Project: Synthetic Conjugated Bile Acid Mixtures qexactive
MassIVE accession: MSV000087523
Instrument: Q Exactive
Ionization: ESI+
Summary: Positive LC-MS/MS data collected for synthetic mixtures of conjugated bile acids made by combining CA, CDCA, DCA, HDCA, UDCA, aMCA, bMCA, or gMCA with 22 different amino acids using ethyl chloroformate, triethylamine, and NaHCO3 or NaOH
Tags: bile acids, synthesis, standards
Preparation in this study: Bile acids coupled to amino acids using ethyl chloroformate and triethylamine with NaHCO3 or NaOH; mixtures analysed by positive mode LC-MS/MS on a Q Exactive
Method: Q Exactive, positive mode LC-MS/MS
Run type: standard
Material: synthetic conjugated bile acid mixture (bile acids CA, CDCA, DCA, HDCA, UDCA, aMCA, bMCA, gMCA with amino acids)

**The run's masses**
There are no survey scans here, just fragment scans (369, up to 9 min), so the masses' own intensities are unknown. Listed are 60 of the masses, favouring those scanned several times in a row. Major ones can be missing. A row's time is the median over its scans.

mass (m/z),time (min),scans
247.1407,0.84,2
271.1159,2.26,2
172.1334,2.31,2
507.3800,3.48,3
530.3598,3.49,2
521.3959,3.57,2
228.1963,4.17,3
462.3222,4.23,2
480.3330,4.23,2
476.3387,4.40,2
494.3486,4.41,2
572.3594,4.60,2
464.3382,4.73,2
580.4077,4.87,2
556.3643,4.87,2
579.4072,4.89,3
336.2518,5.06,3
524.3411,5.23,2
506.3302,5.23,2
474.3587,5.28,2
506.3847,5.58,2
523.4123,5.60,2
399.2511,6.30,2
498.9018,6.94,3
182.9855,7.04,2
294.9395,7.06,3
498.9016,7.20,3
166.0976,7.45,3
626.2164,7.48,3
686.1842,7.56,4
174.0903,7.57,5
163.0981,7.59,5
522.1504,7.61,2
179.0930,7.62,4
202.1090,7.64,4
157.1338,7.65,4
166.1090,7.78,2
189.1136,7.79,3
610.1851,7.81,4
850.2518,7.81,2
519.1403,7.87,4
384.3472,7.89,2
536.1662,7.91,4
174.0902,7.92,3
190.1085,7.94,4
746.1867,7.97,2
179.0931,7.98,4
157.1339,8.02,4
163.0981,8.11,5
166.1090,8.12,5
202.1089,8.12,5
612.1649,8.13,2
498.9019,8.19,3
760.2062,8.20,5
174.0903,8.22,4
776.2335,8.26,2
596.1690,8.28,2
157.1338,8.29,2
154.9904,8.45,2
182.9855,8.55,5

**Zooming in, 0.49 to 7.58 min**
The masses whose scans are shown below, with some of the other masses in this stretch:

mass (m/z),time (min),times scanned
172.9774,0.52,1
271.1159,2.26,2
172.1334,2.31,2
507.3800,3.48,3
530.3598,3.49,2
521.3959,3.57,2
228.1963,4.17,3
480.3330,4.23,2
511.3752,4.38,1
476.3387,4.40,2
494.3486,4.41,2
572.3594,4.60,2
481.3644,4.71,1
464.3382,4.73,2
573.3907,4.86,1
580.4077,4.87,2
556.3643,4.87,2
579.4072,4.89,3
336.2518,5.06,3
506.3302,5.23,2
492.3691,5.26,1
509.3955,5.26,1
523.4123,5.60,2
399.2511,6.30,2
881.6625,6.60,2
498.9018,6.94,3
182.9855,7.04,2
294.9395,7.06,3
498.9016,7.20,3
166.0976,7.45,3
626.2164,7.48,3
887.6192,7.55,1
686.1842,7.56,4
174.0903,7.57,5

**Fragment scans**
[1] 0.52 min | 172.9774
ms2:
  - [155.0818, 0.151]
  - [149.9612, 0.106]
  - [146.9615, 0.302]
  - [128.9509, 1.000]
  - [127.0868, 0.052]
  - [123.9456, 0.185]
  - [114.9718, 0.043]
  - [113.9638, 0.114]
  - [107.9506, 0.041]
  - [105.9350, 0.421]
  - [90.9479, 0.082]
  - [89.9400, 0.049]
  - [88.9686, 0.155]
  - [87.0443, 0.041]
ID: Likely inorganic or metal-containing ion.

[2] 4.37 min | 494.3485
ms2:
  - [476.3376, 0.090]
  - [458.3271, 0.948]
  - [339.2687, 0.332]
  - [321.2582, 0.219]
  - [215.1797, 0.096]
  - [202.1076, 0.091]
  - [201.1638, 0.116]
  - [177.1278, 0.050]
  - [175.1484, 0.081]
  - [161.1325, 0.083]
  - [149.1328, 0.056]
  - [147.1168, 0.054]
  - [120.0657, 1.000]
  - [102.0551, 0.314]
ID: Thr-DCA, CC(O)C(NC(=O)CCC(C)C1CCC2C3CCC4CC(O)CCC4(C)C3CC(O)C12C)C(=O)O or a close isomer (C28H47NO6, [M+H]+). Class: Steroids and steroid derivatives.
Possible structures for C28H47NO6 [M+H]+ (probability): Thr-DCA, CC(O)C(NC(=O)CCC(C)C1CCC2C3CCC4CC(O)CCC4(C)C3CC(O)C12C)C(=O)O: 0.10; CC(CCC(=O)NC(CCO)C(=O)O)C1CCC2C3CCC4CC(O)CCC4(C)C3CC(O)C12C (in silico): 0.03; something else: 0.87
Annotated peaks: m/z 476.3376 C28H46NO5+ (H2O lost); m/z 458.3271 C28H44NO4+ (2 H2O lost); m/z 215.1797 C16H23+; m/z 202.1076 C9H16NO4+; m/z 201.1638 C15H21+; m/z 177.1278 C12H17O+; m/z 175.1484 C13H19+; m/z 161.1325 C12H17+; m/z 149.1328 C11H17+; m/z 147.1168 C11H15+; m/z 120.0657 C4H10NO3+; m/z 102.0551 C4H8NO2+

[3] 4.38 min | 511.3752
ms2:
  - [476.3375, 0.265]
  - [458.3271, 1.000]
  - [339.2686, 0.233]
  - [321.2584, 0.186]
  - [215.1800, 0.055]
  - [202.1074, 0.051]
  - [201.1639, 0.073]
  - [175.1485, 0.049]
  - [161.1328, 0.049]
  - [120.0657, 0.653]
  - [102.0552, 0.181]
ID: Elutes with scan 2, and together they fit one molecule, C28H47NO6, as [M+H]+ there and [M+NH4]+ here. From this scan alone: Likely Thr-UDCA, CC(O)C(NC(=O)CCC(C)C1CCC2C3C(O)CC4CC(O)CCC4(C)C3CCC12C)C(=O)O or a close isomer (C28H47NO6, [M+NH4]+). Class: Steroids and steroid derivatives.
Possible structures for C28H47NO6 [M+NH4]+ (probability): Thr-UDCA, CC(O)C(NC(=O)CCC(C)C1CCC2C3C(O)CC4CC(O)CCC4(C)C3CCC12C)C(=O)O: 0.31; Thr-DCA, CC(O)C(NC(=O)CCC(C)C1CCC2C3CCC4CC(O)CCC4(C)C3CC(O)C12C)C(=O)O: 0.05; Thr-HDCA, CC(O)C(NC(=O)CCC(C)C1CCC2C3CC(O)C4CC(O)CCC4(C)C3CCC12C)C(=O)O (in silico): 0.05; something else: 0.59
Annotated peaks: m/z 476.3375 C28H46NO5+ (H2O + NH3 lost); m/z 458.3271 C28H44NO4+ (2 H2O + NH3 lost); m/z 215.1800 C16H23+; m/z 202.1074 C9H16NO4+; m/z 201.1639 C15H21+; m/z 175.1485 C13H19+; m/z 161.1328 C12H17+; m/z 120.0657 C4H10NO3+; m/z 102.0552 C4H8NO2+

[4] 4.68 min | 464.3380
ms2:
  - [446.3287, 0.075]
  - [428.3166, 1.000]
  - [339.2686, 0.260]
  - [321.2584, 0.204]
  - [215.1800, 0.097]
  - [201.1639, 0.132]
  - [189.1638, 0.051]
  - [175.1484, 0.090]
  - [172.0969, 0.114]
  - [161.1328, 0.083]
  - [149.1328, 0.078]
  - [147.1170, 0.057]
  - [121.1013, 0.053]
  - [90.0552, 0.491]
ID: Likely Ala-DCA, CC(NC(=O)CCC(C)C1CCC2C3CCC4CC(O)CCC4(C)C3CC(O)C12C)C(=O)O or a close isomer (C27H45NO5, [M+H]+). Class: Steroids and steroid derivatives.
Annotated peaks: m/z 428.3166 C27H42NO3+ (2 H2O lost); m/z 339.2686 C24H35O+; m/z 321.2584 C24H33+; m/z 215.1800 C16H23+; m/z 201.1639 C15H21+; m/z 189.1638 C14H21+; m/z 175.1484 C13H19+; m/z 172.0969 C8H14NO3+; m/z 161.1328 C12H17+; m/z 149.1328 C11H17+; m/z 147.1170 C11H15+; m/z 121.1013 C9H13+; m/z 90.0552 C3H8NO2+

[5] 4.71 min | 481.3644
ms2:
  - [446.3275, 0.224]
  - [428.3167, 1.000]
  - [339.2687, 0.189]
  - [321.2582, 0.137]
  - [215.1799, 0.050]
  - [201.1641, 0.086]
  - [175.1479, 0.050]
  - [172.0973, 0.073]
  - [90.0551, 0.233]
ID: Elutes with scan 4, and the two masses fit one molecule, C27H45NO5, as [M+H]+ there and [M+NH4]+ here. From this scan alone: Likely Alanine conjugated chenodeoxycholic acid, CC(NC(=O)CCC(C)C1CCC2C3C(O)CC4CC(O)CCC4(C)C3CCC12C)C(=O)O or a close isomer (C27H45NO5, [M+NH4]+). Class: Steroids and steroid derivatives.
Possible structures for C27H45NO5 [M+NH4]+ (probability): Alanine conjugated chenodeoxycholic acid, CC(NC(=O)CCC(C)C1CCC2C3C(O)CC4CC(O)CCC4(C)C3CCC12C)C(=O)O: 0.29; Ala-HDCA, CC(NC(=O)CCC(C)C1CCC2C3CC(O)C4CC(O)CCC4(C)C3CCC12C)C(=O)O (in silico): 0.13; COC(=O)CNC(=O)CCC(C)C1CCC2C3C(O)CC4CC(O)CCC4(C)C3CCC12C: 0.06; Sarcoursodeoxycholic acid, CC(CCC(=O)N(C)CC(=O)O)C1CCC2C3C(O)CC4CC(O)CCC4(C)C3CCC12C: 0.04; something else: 0.48
Annotated peaks: m/z 446.3275 C27H44NO4+ (H2O + NH3 lost); m/z 428.3167 C27H42NO3+ (2 H2O + NH3 lost); m/z 339.2687 C24H35O+; m/z 321.2582 C24H33+; m/z 215.1799 C16H23+; m/z 201.1641 C15H21+; m/z 175.1479 C13H19+; m/z 172.0973 C8H14NO3+; m/z 90.0551 C3H8NO2+

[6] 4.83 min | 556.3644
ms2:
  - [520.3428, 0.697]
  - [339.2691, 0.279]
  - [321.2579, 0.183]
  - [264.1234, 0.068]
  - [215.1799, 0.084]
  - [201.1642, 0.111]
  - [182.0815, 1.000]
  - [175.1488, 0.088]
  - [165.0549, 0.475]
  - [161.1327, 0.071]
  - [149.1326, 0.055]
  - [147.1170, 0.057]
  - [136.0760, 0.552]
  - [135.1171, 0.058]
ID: Tyr-DCA, CC(CCC(=O)NC(Cc1ccc(O)cc1)C(=O)O)C1CCC2C3CCC4CC(O)CCC4(C)C3CC(O)C12C or a close isomer (C33H49NO6, [M+H]+). Class: Steroids and steroid derivatives.
Possible structures for C33H49NO6 [M+H]+ (probability): Tyr-DCA, CC(CCC(=O)NC(Cc1ccc(O)cc1)C(=O)O)C1CCC2C3CCC4CC(O)CCC4(C)C3CC(O)C12C: 0.21; Tyr-CDCA, CC(CCC(=O)NC(Cc1ccc(O)cc1)C(=O)O)C1CCC2C3C(O)CC4CC(O)CCC4(C)C3CCC12C: 0.08; something else: 0.71
Annotated peaks: m/z 520.3428 C33H46NO4+ (2 H2O lost); m/z 339.2691 C24H35O+; m/z 321.2579 C24H33+; m/z 264.1234 C14H18NO4+; m/z 215.1799 C16H23+; m/z 201.1642 C15H21+; m/z 182.0815 C9H12NO3+; m/z 175.1488 C13H19+; m/z 165.0549 C9H9O3+; m/z 161.1327 C12H17+; m/z 149.1326 C11H17+; m/z 147.1170 C11H15+; m/z 136.0760 C8H10NO+; m/z 135.1171 C10H15+

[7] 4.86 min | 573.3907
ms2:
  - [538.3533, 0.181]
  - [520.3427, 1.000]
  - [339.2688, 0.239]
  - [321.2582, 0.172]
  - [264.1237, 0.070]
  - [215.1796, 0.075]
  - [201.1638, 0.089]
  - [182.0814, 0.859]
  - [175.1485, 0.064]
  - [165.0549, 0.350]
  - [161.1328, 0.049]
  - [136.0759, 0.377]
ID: Comes out with scan 6, and the two masses fit one molecule, C33H49NO6, as [M+H]+ there and [M+NH4]+ here. Likely Tyr-DCA, CC(CCC(=O)NC(Cc1ccc(O)cc1)C(=O)O)C1CCC2C3CCC4CC(O)CCC4(C)C3CC(O)C12C or a close isomer (C33H49NO6, [M+NH4]+). Class: Steroids and steroid derivatives.
Annotated peaks: m/z 538.3533 C33H48NO5+ (H2O + NH3 lost); m/z 520.3427 C33H46NO4+ (2 H2O + NH3 lost); m/z 339.2688 C24H35O+; m/z 321.2582 C24H33+; m/z 264.1237 C14H18NO4+; m/z 215.1796 C16H23+; m/z 201.1638 C15H21+; m/z 182.0814 C9H12NO3+; m/z 175.1485 C13H19+; m/z 165.0549 C9H9O3+; m/z 161.1328 C12H17+; m/z 136.0759 C8H10NO+

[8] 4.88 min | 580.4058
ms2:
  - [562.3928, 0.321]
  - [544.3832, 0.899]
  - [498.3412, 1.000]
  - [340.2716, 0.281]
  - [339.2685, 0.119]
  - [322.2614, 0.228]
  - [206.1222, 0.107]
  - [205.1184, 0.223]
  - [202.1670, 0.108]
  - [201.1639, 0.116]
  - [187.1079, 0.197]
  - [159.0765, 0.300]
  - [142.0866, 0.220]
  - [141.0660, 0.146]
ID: By mass alone: 159.0765 C6H11N2O3+, 142.0866 C7H12NO2+, 141.0660 C6H9N2O2+. No confident formula. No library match.

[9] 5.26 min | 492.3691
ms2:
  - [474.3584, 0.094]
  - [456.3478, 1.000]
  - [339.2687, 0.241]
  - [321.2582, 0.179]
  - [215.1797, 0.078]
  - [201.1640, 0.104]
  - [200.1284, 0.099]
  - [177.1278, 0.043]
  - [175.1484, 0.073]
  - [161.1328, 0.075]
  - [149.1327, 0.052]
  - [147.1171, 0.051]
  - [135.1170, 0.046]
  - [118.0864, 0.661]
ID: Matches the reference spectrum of Val-UDCA. Formula C29H49NO5, ion [M+H]+, structure CC(C)C(NC(=O)CCC(C)C1CCC2C3C(O)CC4CC(O)CCC4(C)C3CCC12C)C(=O)O.
Annotated peaks: m/z 474.3584 C29H48NO4+ (H2O lost); m/z 456.3478 C29H46NO3+ (2 H2O lost); m/z 215.1797 C16H23+; m/z 201.1640 C15H21+; m/z 200.1284 C10H18NO3+; m/z 177.1278 C12H17O+; m/z 175.1484 C13H19+; m/z 161.1328 C12H17+; m/z 149.1327 C11H17+; m/z 147.1171 C11H15+; m/z 135.1170 C10H15+; m/z 118.0864 C5H12NO2+

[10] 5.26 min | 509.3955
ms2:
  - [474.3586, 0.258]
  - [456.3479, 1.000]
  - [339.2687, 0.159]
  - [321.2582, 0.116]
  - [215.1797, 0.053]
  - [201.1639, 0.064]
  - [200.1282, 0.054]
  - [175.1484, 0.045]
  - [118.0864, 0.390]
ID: Elutes with scan 9, and together they fit one molecule, C29H49NO5, as [M+H]+ there and [M+NH4]+ here. Likely Val-UDCA, CC(C)C(NC(=O)CCC(C)C1CCC2C3C(O)CC4CC(O)CCC4(C)C3CCC12C)C(=O)O or a close isomer (C29H49NO5, [M+NH4]+). Class: Steroids and steroid derivatives.
Possible structures for C29H49NO5 [M+NH4]+ (probability): Val-UDCA, CC(C)C(NC(=O)CCC(C)C1CCC2C3C(O)CC4CC(O)CCC4(C)C3CCC12C)C(=O)O: 0.22; Val-HDCA, CC(C)C(NC(=O)CCC(C)C1CCC2C3CC(O)C4CC(O)CCC4(C)C3CCC12C)C(=O)O (in silico): 0.08; something else: 0.70
Annotated peaks: m/z 474.3586 C29H48NO4+ (H2O + NH3 lost); m/z 456.3479 C29H46NO3+ (2 H2O + NH3 lost); m/z 215.1797 C16H23+; m/z 201.1639 C15H21+; m/z 200.1282 C10H18NO3+; m/z 175.1484 C13H19+; m/z 118.0864 C5H12NO2+

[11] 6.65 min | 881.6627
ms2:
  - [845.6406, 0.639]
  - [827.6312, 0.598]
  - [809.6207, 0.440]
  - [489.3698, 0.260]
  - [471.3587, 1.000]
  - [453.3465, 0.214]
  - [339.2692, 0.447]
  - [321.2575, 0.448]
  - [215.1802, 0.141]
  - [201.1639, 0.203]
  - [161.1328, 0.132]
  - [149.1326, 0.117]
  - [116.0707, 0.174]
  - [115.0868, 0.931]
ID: Likely formula C53H88N2O8 ([M+H]+, ion C53H89N2O8+). Class: Steroids and steroid derivatives.
Possible structures for C53H88N2O8 [M+H]+ (probability): CC(CCC(=O)NCCCC(NC(=O)CCC(C)C1CCC2C3CCC4CC(O)CCC4(C)C3CC(O)C12C)C(=O)O)C1CCC2C3CCC4CC(O)CCC4(C)C3CC(O)C12C (in silico): 0.14; CC(CCC(=O)NCCCC(NC(=O)CCC(C)C1CCC2C3C(O)CC4CC(O)CCC4(C)C3CCC12C)C(=O)O)C1CCC2C3C(O)CC4CC(O)CCC4(C)C3CCC12C (in silico): 0.08; something else: 0.78
Annotated peaks: m/z 845.6406 C53H85N2O6+ (2 H2O lost); m/z 827.6312 C53H83N2O5+ (3 H2O lost); m/z 809.6207 C53H81N2O4+; m/z 489.3698 C29H49N2O4+; m/z 471.3587 C29H47N2O3+; m/z 453.3465 C26H47NO5+•; m/z 339.2692 C24H35O+; m/z 321.2575 C24H33+; m/z 215.1802 C16H23+; m/z 201.1639 C15H21+; m/z 161.1328 C12H17+; m/z 149.1326 C11H17+; m/z 116.0707 C5H10NO2+; m/z 115.0868 C5H11N2O+

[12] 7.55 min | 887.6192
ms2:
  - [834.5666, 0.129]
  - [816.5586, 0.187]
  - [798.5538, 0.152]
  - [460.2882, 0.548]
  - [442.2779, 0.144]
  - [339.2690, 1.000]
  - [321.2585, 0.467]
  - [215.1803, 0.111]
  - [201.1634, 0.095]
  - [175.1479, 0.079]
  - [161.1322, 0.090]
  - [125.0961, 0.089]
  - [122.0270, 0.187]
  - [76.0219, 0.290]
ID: By mass alone: 161.1322 C12H17+, 125.0961 C8H13O+. No confident formula. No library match.

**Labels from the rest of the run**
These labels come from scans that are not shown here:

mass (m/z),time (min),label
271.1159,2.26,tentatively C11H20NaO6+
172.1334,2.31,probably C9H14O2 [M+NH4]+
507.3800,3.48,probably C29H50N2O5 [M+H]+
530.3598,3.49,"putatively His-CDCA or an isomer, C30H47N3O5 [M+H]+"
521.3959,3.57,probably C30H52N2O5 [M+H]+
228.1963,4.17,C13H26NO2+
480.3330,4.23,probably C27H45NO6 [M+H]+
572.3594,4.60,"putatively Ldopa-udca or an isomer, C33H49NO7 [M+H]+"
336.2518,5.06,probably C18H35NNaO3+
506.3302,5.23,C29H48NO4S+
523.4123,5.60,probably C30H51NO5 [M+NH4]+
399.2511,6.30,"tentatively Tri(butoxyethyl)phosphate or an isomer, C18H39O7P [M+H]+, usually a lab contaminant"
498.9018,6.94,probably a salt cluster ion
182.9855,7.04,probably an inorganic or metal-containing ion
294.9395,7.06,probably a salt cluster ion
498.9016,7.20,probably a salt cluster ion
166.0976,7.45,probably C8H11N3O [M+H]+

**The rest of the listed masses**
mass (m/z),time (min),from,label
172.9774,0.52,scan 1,probably an inorganic or metal-containing ion
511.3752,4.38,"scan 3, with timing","likely Thr-UDCA or an isomer, C28H47NO6 [M+NH4]+, though it may just be [M+NH4]+ of the molecule that gives 494.3486 (Thr-DCA or an isomer)"
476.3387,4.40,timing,probably [M+H-H2O]+ of the molecule that gives 494.3486 (Thr-DCA or an isomer)
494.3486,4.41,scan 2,"Thr-DCA or an isomer, C28H47NO6 [M+H]+"
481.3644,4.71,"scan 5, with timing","likely Alanine conjugated chenodeoxycholic acid or an isomer, C27H45NO5 [M+NH4]+, though it may just be [M+NH4]+ of the molecule that gives 464.3382 (likely Ala-DCA or an isomer)"
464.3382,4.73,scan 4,"likely Ala-DCA or an isomer, C27H45NO5 [M+H]+"
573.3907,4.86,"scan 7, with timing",probably [M+NH4]+ of the molecule that gives 556.3643 (Tyr-DCA or an isomer)
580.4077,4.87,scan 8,not assigned
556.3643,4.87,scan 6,"Tyr-DCA or an isomer, C33H49NO6 [M+H]+"
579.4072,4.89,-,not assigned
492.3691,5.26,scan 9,"putatively Val-UDCA, C29H49NO5 [M+H]+"
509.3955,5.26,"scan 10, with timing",probably [M+NH4]+ of the molecule that gives 492.3691 (putatively Val-UDCA)
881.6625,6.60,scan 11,probably C53H88N2O8 [M+H]+
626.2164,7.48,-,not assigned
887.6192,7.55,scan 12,not assigned
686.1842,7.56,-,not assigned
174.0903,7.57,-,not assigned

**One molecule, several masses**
- At 4.41 min, 2 masses probably come from one molecule, Thr-DCA or an isomer (C28H47NO6): 494.3486 [M+H]+ and 476.3387 [M+H-H2O]+.
- At 4.87 min, 2 masses probably come from one molecule, Tyr-DCA or an isomer (C33H49NO6): 556.3643 [M+H]+ and 573.3907 [M+NH4]+.
- At 5.26 min, 2 masses probably come from one molecule, putatively Val-UDCA (C29H49NO5): 492.3691 [M+H]+ and 509.3955 [M+NH4]+.